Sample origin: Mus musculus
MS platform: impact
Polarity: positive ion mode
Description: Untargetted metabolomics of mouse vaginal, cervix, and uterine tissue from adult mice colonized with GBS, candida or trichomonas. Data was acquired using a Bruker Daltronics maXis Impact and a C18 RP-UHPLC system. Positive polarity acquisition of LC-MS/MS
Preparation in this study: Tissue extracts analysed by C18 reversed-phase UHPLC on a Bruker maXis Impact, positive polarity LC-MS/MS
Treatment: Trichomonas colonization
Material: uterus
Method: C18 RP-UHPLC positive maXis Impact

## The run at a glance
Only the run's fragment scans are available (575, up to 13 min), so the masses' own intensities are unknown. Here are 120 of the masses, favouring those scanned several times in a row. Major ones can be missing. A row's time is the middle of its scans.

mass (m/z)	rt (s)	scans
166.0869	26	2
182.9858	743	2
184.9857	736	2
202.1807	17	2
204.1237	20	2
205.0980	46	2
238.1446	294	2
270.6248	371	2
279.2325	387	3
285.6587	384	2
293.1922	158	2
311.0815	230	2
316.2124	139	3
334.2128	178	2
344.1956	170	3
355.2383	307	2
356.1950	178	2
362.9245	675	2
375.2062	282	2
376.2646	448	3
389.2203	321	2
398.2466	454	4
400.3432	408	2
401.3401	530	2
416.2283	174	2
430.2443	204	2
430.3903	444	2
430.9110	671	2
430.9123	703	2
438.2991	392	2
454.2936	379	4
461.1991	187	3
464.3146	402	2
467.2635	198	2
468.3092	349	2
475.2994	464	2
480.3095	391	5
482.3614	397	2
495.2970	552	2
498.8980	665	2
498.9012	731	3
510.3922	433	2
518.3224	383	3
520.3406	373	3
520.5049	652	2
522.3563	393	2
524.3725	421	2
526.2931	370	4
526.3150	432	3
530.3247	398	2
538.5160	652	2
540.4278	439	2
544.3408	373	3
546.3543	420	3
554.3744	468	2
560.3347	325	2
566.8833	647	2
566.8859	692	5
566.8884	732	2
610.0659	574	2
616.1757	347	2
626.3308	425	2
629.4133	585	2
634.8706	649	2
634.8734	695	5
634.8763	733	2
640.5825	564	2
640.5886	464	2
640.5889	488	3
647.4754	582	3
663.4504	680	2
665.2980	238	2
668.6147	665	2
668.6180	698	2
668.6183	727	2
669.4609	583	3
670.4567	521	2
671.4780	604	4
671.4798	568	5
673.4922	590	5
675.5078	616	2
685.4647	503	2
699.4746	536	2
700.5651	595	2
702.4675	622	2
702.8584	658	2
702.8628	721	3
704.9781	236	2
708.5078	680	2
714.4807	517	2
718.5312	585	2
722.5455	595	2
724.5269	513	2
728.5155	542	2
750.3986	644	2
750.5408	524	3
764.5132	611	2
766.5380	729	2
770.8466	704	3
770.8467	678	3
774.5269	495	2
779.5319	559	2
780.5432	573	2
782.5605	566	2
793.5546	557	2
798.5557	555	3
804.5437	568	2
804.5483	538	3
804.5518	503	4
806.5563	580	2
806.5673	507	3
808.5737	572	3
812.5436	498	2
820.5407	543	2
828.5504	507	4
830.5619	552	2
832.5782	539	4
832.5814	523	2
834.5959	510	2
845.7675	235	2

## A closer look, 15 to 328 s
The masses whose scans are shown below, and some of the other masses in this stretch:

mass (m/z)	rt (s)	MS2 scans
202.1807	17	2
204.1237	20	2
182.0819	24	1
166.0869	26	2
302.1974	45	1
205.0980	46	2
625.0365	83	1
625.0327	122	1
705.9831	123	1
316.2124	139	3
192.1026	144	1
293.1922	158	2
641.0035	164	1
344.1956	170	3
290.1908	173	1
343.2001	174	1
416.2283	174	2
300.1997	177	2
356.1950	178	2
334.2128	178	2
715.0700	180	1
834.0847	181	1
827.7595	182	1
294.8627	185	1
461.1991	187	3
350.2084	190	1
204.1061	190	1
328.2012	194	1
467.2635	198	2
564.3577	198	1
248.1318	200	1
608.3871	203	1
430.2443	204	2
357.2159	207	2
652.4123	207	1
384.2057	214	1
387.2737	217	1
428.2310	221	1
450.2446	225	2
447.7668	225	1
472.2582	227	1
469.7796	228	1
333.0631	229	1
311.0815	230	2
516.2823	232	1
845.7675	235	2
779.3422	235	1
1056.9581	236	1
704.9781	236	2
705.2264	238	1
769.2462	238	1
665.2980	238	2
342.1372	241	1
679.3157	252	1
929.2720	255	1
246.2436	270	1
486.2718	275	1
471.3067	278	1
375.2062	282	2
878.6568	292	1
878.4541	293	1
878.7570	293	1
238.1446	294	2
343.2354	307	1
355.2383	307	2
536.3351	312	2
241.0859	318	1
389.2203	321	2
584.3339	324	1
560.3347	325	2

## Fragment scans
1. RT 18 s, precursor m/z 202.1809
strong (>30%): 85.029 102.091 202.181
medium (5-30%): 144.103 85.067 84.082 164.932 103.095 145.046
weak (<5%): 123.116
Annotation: Likely 4-Hydroxy-1-(2-hydroxyethyl)-2,2,6,6-tetramethylpiperidine, CC1(C)CC(O)CC(C)(C)N1CCO (C11H23NO2, [M+H]+). Class: Piperidines.
Fragment ions:
  202.181 C11H24NO2+ (precursor)
  144.103 C7H14NO2+ (loss of C4H10)
  102.091 C5H12NO+ (loss of C6H12O)
  85.029 C4H5O2+
  84.082 C5H10N+ tetrahydropyridinium (piperidine type)
Possible structures for C11H23NO2 [M+H]+ (probability):
  4-Hydroxy-1-(2-hydroxyethyl)-2,2,6,6-tetramethylpiperidine, CC1(C)CC(O)CC(C)(C)N1CCO 0.75
  1-hydroxy-2,2,6-trimethyl-6-propylpiperidin-4-ol, CCCC1(C)CC(O)CC(C)(C)N1O 0.03
  none of these 0.22

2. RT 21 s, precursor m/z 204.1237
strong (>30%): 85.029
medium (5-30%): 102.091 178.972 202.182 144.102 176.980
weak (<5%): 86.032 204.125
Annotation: Ion formula C9H18NO4+; adduct and structure open. A better scan would help confirm this.
Fragment ions:
  204.125 C9H18NO4+ (precursor)
  144.102 C7H14NO2+ (loss of C2H4O2)
  102.091 C5H12NO+ (loss of C4H6O3)
  85.029 C4H5O2+ (loss of C5H13NO2)

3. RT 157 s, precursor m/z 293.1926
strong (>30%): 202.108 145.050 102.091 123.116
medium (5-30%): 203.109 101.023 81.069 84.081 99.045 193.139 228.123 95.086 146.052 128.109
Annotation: Small ions: 95.086 C7H11+, 84.081 C5H10N+.

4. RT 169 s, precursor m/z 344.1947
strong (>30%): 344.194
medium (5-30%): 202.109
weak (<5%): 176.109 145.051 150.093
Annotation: Tentative composition C17H27N3NaO3+. Another ion of the same compound would help confirm this.
Fragment ions:
  344.194 C17H27N3NaO3+ (precursor)
  202.109 C10H15N2NaO+•
  145.051 C7H8NNaO+•

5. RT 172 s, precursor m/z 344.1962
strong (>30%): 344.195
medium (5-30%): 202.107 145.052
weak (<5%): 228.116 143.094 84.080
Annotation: Tentative composition C17H27N3NaO3+. Another ion of the same compound would help confirm this.

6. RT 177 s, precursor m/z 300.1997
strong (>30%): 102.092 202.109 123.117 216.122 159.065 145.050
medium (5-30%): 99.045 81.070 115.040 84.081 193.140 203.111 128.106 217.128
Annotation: Probably not a sample metabolite as such: magnesium adduct ion, MgC12H31NO4Na+.

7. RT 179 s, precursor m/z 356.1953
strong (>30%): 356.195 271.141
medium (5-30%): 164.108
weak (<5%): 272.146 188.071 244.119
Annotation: Ion formula C18H27N3NaO3+; adduct and structure open. Another ion of the same compound would help confirm this.

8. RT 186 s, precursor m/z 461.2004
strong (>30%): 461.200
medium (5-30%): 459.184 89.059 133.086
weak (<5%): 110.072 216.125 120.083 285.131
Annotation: Small ions: 133.086 C6H13O3+, 89.059 C4H9O2+. Often a marker: 133.086 (polyethylene glycol unit), 89.059 (polyethylene glycol unit); isomers are possible.

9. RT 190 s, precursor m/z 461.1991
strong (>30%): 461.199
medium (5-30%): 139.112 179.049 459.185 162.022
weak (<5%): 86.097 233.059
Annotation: Small ions: 139.112 C9H15O+, 86.097 C5H12N+. Often a marker: 86.097 (leucine or isoleucine immonium); isomers are possible. Tentative formulas, best first: C29H25N4O2+, score 0.09.

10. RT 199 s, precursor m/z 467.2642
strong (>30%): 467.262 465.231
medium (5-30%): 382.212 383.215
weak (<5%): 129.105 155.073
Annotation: Tentative composition C24H36N4NaO4+. A better scan would help confirm this.

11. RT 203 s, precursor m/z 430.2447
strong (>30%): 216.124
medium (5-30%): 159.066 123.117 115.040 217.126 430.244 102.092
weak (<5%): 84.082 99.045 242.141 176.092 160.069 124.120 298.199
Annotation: Likely COC(=O)CCC(=O)OCCN1C(C)(C)CC(OC(=O)CCC(=O)OC)CC1(C)C (C21H35NO8, [M+H]+).
Fragment ions:
  430.244 C21H36NO8+ (precursor)
  216.124 C10H18NO4+
  159.066 C7H11O4+ (*CCOC(=O)CCC(=O)OC)
  123.117 C9H15+
  115.040 C5H7O3+ (*C(=O)CCC(=O)OC)
  102.092 C5H12NO+
  99.045 C5H7O2+
  84.082 C5H10N+ tetrahydropyridinium (piperidine type)
Possible structures for C21H35NO8 [M+H]+ (probability):
  COC(=O)CCC(=O)OCCN1C(C)(C)CC(OC(=O)CCC(=O)OC)CC1(C)C 0.78
  none of these 0.22

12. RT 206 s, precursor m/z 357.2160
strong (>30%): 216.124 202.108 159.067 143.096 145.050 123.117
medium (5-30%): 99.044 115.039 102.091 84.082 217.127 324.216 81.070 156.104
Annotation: Probably not a sample metabolite as such: magnesium adduct ion, MgC17H34N2O2Cl+.

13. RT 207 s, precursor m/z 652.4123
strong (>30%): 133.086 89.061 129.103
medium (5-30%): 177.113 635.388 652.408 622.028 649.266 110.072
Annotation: Likely HO-PEG14-OH, OCCOCCOCCOCCOCCOCCOCCOCCOCCOCCOCCOCCOCCOCCO (C28H58O15, [M+NH4]+). A better scan would help confirm this.
Fragment ions:
  652.408 C28H62NO15+ (precursor)
  635.388 C28H59O15+ (loss of NH3)
  177.113 C8H17O4+ (*CCOCCOCCOCCO)
  133.086 C6H13O3+ (*CCOCCOCCO)
  89.061 C4H9O2+ (*CCOCCO)
Possible structures for C28H58O15 [M+NH4]+ (probability):
  HO-PEG14-OH, OCCOCCOCCOCCOCCOCCOCCOCCOCCOCCOCCOCCOCCOCCO 0.80
  none of these 0.20

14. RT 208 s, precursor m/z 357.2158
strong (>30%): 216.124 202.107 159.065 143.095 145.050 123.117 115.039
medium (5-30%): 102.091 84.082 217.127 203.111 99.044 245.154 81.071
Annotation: Probably not a sample metabolite as such: magnesium adduct ion, MgC17H34N2O2Cl+.

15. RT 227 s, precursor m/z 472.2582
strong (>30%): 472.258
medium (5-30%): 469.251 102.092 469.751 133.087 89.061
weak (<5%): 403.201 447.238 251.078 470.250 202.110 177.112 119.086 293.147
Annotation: Small ions: 119.086 C9H11+, 102.092 C5H12NO+, 89.061 C4H9O2+. Often a marker: 89.061 (polyethylene glycol unit); isomers are possible.

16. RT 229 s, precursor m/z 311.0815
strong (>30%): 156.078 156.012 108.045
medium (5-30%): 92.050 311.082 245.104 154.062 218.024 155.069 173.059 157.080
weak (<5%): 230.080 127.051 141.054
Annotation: Likely Sulfadimethoxine, COc1cc(NS(=O)(=O)c2ccc(N)cc2)nc(OC)n1 (C12H14N4O4S, [M+H]+).
Fragment ions:
  311.082 C12H15N4O4S+ (precursor)
  245.104 C12H13N4O2+ (loss of H2O2S)
  218.024 C6H8N3O4S+ (*S(=O)(=O)Nc1cc(OC)nc(OC)n1)
  156.078 C6H10N3O2+ (*Nc1cc(OC)nc(OC)n1)
  156.012 C6H6NO2S+ (*S(=O)(=O)c1ccc(N)cc1)
  154.062 C6H8N3O2+ (*Nc1cc(OC)nc(OC)n1)
  108.045 C6H6NO+
  92.050 C6H6N+ (*c1ccc(N)cc1)
Possible structures for C12H14N4O4S [M+H]+ (probability):
  Sulfadimethoxine, COc1cc(NS(=O)(=O)c2ccc(N)cc2)nc(OC)n1 0.79
  sulphamoprine, COc1cc(OC)nc(NS(=O)(=O)c2ccc(N)cc2)n1 0.09
  Sulfadoxine, COc1ncnc(NS(=O)(=O)c2ccc(N)cc2)c1OC 0.05
  none of these 0.07

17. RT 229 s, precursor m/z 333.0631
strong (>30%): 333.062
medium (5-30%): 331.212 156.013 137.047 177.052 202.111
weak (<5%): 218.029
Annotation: Elutes with scan 16, and the two masses fit one molecule, C12H14N4O4S, as [M+H]+ there and [M+Na]+ here. So this ion is probably C12H14N4NaO4S+.

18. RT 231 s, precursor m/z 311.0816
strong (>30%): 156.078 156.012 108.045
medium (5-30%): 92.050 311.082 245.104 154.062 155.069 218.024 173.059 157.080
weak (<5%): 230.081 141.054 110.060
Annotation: Likely Sulfadimethoxine, COc1cc(NS(=O)(=O)c2ccc(N)cc2)nc(OC)n1 (C12H14N4O4S, [M+H]+).
Fragment ions:
  311.082 C12H15N4O4S+ (precursor)
  245.104 C12H13N4O2+ (loss of H2O2S)
  218.024 C6H8N3O4S+ (*S(=O)(=O)Nc1cc(OC)nc(OC)n1)
  156.078 C6H10N3O2+ (*Nc1cc(OC)nc(OC)n1)
  156.012 C6H6NO2S+ (*S(=O)(=O)c1ccc(N)cc1)
  154.062 C6H8N3O2+ (*Nc1cc(OC)nc(OC)n1)
  108.045 C6H6NO+
  92.050 C6H6N+ (*c1ccc(N)cc1)
Possible structures for C12H14N4O4S [M+H]+ (probability):
  Sulfadimethoxine, COc1cc(NS(=O)(=O)c2ccc(N)cc2)nc(OC)n1 0.79
  sulphamoprine, COc1cc(OC)nc(NS(=O)(=O)c2ccc(N)cc2)n1 0.09
  Sulfadoxine, COc1ncnc(NS(=O)(=O)c2ccc(N)cc2)c1OC 0.05
  none of these 0.07

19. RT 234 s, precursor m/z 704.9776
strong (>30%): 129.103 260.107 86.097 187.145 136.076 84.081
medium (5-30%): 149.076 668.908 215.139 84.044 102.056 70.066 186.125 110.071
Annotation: Small ions: 136.076 C8H10NO+, 129.103 C6H13N2O+, 110.071 C5H8N3+, 86.097 C5H12N+, 84.081 C5H10N+, 84.044 C4H6NO+, 70.066 C4H8N+. Often a marker: 136.076 (tyrosine immonium), 110.071 (histidine immonium), 86.097 (leucine or isoleucine immonium); isomers are possible.

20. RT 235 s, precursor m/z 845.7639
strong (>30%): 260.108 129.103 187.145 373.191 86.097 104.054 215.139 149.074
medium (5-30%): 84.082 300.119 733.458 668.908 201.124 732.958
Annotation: Small ions: 129.103 C6H13N2O+, 86.097 C5H12N+, 84.082 C5H10N+. Often a marker: 86.097 (leucine or isoleucine immonium), 84.082 (lysine or pipecolate immonium); isomers are possible.

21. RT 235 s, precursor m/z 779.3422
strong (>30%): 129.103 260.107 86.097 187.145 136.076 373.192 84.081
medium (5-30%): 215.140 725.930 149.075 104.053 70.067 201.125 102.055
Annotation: Small ions: 136.076 C8H10NO+, 129.103 C6H13N2O+, 102.055 C4H8NO2+, 86.097 C5H12N+, 84.081 C5H10N+. Often a marker: 136.076 (tyrosine immonium), 86.097 (leucine or isoleucine immonium), 84.081 (lysine or pipecolate immonium); isomers are possible.

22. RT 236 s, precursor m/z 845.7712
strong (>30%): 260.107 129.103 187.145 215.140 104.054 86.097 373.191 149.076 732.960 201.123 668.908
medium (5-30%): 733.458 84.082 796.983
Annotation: Small ions: 129.103 C6H13N2O+, 86.097 C5H12N+, 84.082 C5H10N+. Often a marker: 86.097 (leucine or isoleucine immonium), 84.082 (lysine or pipecolate immonium); isomers are possible.

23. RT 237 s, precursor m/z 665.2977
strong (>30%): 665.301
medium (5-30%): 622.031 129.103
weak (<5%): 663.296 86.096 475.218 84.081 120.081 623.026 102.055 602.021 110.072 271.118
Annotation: Small ions: 129.103 C6H13N2O+, 110.072 C5H8N3+, 102.055 C4H8NO2+, 86.096 C5H12N+, 84.081 C5H10N+. Often a marker: 86.096 (leucine or isoleucine immonium); isomers are possible.

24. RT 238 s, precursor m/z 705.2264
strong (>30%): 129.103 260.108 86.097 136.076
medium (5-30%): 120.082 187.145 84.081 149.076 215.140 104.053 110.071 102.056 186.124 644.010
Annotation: Small ions: 136.076 C8H10NO+, 129.103 C6H13N2O+, 120.082 C8H10N+, 110.071 C5H8N3+, 86.097 C5H12N+, 84.081 C5H10N+. Often a marker: 136.076 (tyrosine immonium), 120.082 (phenylalanine immonium), 110.071 (histidine immonium); isomers are possible.

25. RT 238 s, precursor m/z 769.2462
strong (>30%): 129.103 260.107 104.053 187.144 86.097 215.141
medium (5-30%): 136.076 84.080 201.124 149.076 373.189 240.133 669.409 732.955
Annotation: Small ions: 136.076 C8H10NO+, 129.103 C6H13N2O+, 86.097 C5H12N+, 84.080 C5H10N+. Often a marker: 136.076 (tyrosine immonium), 86.097 (leucine or isoleucine immonium), 84.080 (lysine or pipecolate immonium); isomers are possible.

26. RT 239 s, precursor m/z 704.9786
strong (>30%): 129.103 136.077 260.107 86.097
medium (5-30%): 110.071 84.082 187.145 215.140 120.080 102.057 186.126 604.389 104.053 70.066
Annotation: Small ions: 136.077 C8H10NO+, 129.103 C6H13N2O+, 110.071 C5H8N3+, 86.097 C5H12N+. Often a marker: 136.077 (tyrosine immonium), 110.071 (histidine immonium), 86.097 (leucine or isoleucine immonium); isomers are possible.

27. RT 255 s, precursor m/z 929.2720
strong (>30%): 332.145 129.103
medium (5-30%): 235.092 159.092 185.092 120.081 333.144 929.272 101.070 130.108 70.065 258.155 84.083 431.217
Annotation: Small ions: 159.092 C10H11N2+, 129.103 C6H13N2O+, 120.081 C8H10N+, 70.065 C4H8N+. Often a marker: 159.092 (tryptophan immonium); isomers are possible.

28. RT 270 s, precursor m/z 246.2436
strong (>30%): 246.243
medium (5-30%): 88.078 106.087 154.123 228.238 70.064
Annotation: Ion formula C14H32NO2+; adduct and structure open.

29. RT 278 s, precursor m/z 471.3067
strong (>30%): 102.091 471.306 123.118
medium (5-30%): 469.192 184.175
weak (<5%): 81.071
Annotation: Ion C24H43N2O7+, likely [M+H]+ of C24H42N2O7; structure open.
Fragment ions:
  471.306 C24H43N2O7+ (precursor)
  123.118 C9H15+
  102.091 C5H12NO+
  81.071 C6H9+

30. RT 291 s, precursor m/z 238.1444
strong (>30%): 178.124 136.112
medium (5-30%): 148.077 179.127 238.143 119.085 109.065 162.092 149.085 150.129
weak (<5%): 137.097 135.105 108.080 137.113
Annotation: Ion C13H20NO3+, likely [M+H]+ of C13H19NO3; structure open.
Fragment ions:
  238.143 C13H20NO3+ (precursor)
  178.124 C11H16NO+ (loss of C2H4O2)
  162.092 C10H12NO+ (loss of C3H8O2)
  150.129 C10H16N+ (loss of C3H4O3)
  148.077 C9H10NO+ (loss of C4H10O2)
  137.097 C9H13O+ (loss of C4H7NO2)
  136.112 C9H14N+ (loss of C4H6O3)
  119.085 C9H11+ (loss of C4H9NO3)
  109.065 C7H9O+ (loss of C6H11NO2)

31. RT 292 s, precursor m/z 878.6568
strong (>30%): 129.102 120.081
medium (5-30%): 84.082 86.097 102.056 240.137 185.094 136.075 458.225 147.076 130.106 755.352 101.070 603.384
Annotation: Small ions: 120.081 C8H10N+, 102.056 C4H8NO2+, 86.097 C5H12N+, 84.082 C5H10N+. Often a marker: 120.081 (phenylalanine immonium), 86.097 (leucine or isoleucine immonium), 84.082 (lysine or pipecolate immonium); isomers are possible.

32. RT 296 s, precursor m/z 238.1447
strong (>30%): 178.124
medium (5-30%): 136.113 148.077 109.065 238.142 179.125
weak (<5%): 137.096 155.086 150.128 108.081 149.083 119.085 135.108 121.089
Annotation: Ion C13H20NO3+, likely [M+H]+ of C13H19NO3; structure open.
Fragment ions:
  238.142 C13H20NO3+ (precursor)
  178.124 C11H16NO+ (loss of C2H4O2)
  148.077 C9H10NO+ (loss of C4H10O2)
  137.096 C9H13O+ (loss of C4H7NO2)
  136.113 C9H14N+ (loss of C4H6O3)
  109.065 C7H9O+ (loss of C6H11NO2)

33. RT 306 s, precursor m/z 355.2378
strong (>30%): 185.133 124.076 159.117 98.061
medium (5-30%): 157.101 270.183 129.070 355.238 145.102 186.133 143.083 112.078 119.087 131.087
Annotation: Tentative composition C22H31N2O2+.
Fragment ions:
  355.238 C22H31N2O2+ (precursor)
  185.133 C14H17+ (loss of C8H14N2O2)
  159.117 C12H15+ (loss of C10H16N2O2)
  157.101 C12H13+ (loss of C10H18N2O2)
  145.102 C11H13+
  131.087 C10H11+
  129.070 C10H9+
  124.076 C7H10NO+
  119.087 C9H11+
  98.061 C5H8NO+

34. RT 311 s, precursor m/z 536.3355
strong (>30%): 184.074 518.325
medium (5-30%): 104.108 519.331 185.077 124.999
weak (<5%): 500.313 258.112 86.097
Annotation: Ion C26H51NO8P+, likely [M+H]+ of C26H50NO8P; structure open.
Fragment ions:
  518.325 C26H49NO7P+ (loss of H2O)
  258.112 C8H21NO6P+
  124.999 C2H6O4P+
  104.108 C5H14NO+

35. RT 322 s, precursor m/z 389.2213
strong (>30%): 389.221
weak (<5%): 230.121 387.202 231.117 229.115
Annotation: Tentative composition C23H30N2NaO2+. A better scan would help confirm this.

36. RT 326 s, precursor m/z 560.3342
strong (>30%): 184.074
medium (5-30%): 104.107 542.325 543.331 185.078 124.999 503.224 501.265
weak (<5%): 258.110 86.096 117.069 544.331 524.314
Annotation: Ion C28H51NO8P+, likely [M+H]+ of C28H50NO8P; structure open. Class: Glycerophospholipids.
Fragment ions:
  542.325 C28H49NO7P+ (loss of H2O)
  501.265 C25H42O8P+ (loss of C3H9N)
  258.110 C8H21NO6P+
  104.107 C5H14NO+

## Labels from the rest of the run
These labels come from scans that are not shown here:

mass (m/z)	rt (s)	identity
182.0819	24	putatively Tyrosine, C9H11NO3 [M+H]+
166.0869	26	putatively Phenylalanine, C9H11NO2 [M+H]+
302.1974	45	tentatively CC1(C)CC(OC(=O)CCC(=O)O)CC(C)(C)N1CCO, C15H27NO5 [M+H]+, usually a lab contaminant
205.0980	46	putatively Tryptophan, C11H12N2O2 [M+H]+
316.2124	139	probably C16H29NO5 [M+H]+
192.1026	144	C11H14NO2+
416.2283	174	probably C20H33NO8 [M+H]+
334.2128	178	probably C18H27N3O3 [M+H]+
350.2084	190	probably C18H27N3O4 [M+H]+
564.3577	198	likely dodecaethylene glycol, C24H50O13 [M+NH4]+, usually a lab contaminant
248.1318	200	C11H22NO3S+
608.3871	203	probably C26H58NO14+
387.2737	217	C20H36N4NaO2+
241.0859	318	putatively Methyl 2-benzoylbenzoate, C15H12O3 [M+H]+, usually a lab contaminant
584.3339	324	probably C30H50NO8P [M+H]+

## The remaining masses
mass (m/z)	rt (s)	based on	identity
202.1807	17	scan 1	likely 4-Hydroxy-1-(2-hydroxyethyl)-2,2,6,6-tetramethylpiperidine, C11H23NO2 [M+H]+, usually a lab contaminant
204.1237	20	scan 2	probably C9H18NO4+
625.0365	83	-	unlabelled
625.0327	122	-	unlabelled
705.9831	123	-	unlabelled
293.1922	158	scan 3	unlabelled
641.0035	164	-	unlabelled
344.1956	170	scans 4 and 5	tentatively C17H27N3NaO3+
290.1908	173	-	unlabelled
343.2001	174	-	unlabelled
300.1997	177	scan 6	probably a magnesium adduct ion
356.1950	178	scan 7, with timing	probably [M+Na]+ of the molecule that gives 334.2128 (C18H27N3O3)
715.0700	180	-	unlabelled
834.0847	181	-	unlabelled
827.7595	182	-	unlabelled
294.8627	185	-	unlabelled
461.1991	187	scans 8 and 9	unlabelled
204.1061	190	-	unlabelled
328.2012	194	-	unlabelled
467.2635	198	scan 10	tentatively C24H36N4NaO4+
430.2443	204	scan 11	likely COC(=O)CCC(=O)OCCN1C(C)(C)CC(OC(=O)CCC(=O)OC)CC1(C)C, C21H35NO8 [M+H]+, usually a lab contaminant
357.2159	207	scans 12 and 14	probably a magnesium adduct ion
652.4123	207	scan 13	likely HO-PEG14-OH, C28H58O15 [M+NH4]+, usually a lab contaminant
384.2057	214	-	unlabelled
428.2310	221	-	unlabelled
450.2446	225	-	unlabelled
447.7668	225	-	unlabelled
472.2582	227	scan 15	unlabelled
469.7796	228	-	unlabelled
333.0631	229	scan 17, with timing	probably [M+Na]+ of the molecule that gives 311.0815 (likely Sulfadimethoxine), often an added standard
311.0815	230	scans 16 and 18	likely Sulfadimethoxine, C12H14N4O4S [M+H]+, often an added standard
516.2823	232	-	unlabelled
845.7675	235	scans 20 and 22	unlabelled
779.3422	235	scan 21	unlabelled
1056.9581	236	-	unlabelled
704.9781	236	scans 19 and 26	unlabelled
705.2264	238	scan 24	unlabelled
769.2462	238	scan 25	unlabelled
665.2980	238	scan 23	unlabelled
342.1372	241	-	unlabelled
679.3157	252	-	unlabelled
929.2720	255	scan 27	unlabelled
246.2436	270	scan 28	probably C14H32NO2+
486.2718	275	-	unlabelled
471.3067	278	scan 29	probably C24H42N2O7 [M+H]+
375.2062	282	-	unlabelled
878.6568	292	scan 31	unlabelled
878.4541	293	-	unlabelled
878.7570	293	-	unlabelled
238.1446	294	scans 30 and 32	probably C13H19NO3 [M+H]+
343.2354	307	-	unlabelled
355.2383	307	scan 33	tentatively C22H31N2O2+
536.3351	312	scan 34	probably C26H50NO8P [M+H]+
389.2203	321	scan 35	tentatively C23H30N2NaO2+
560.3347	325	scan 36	probably C28H50NO8P [M+H]+

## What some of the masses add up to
- At 178 s, 2 masses probably come from one molecule, C18H27N3O3: 334.2128 [M+H]+ and 356.1950 [M+Na]+.
- At 230 s, 2 masses probably come from one molecule, likely Sulfadimethoxine (C12H14N4O4S), often an added standard: 311.0815 [M+H]+ and 333.0631 [M+Na]+.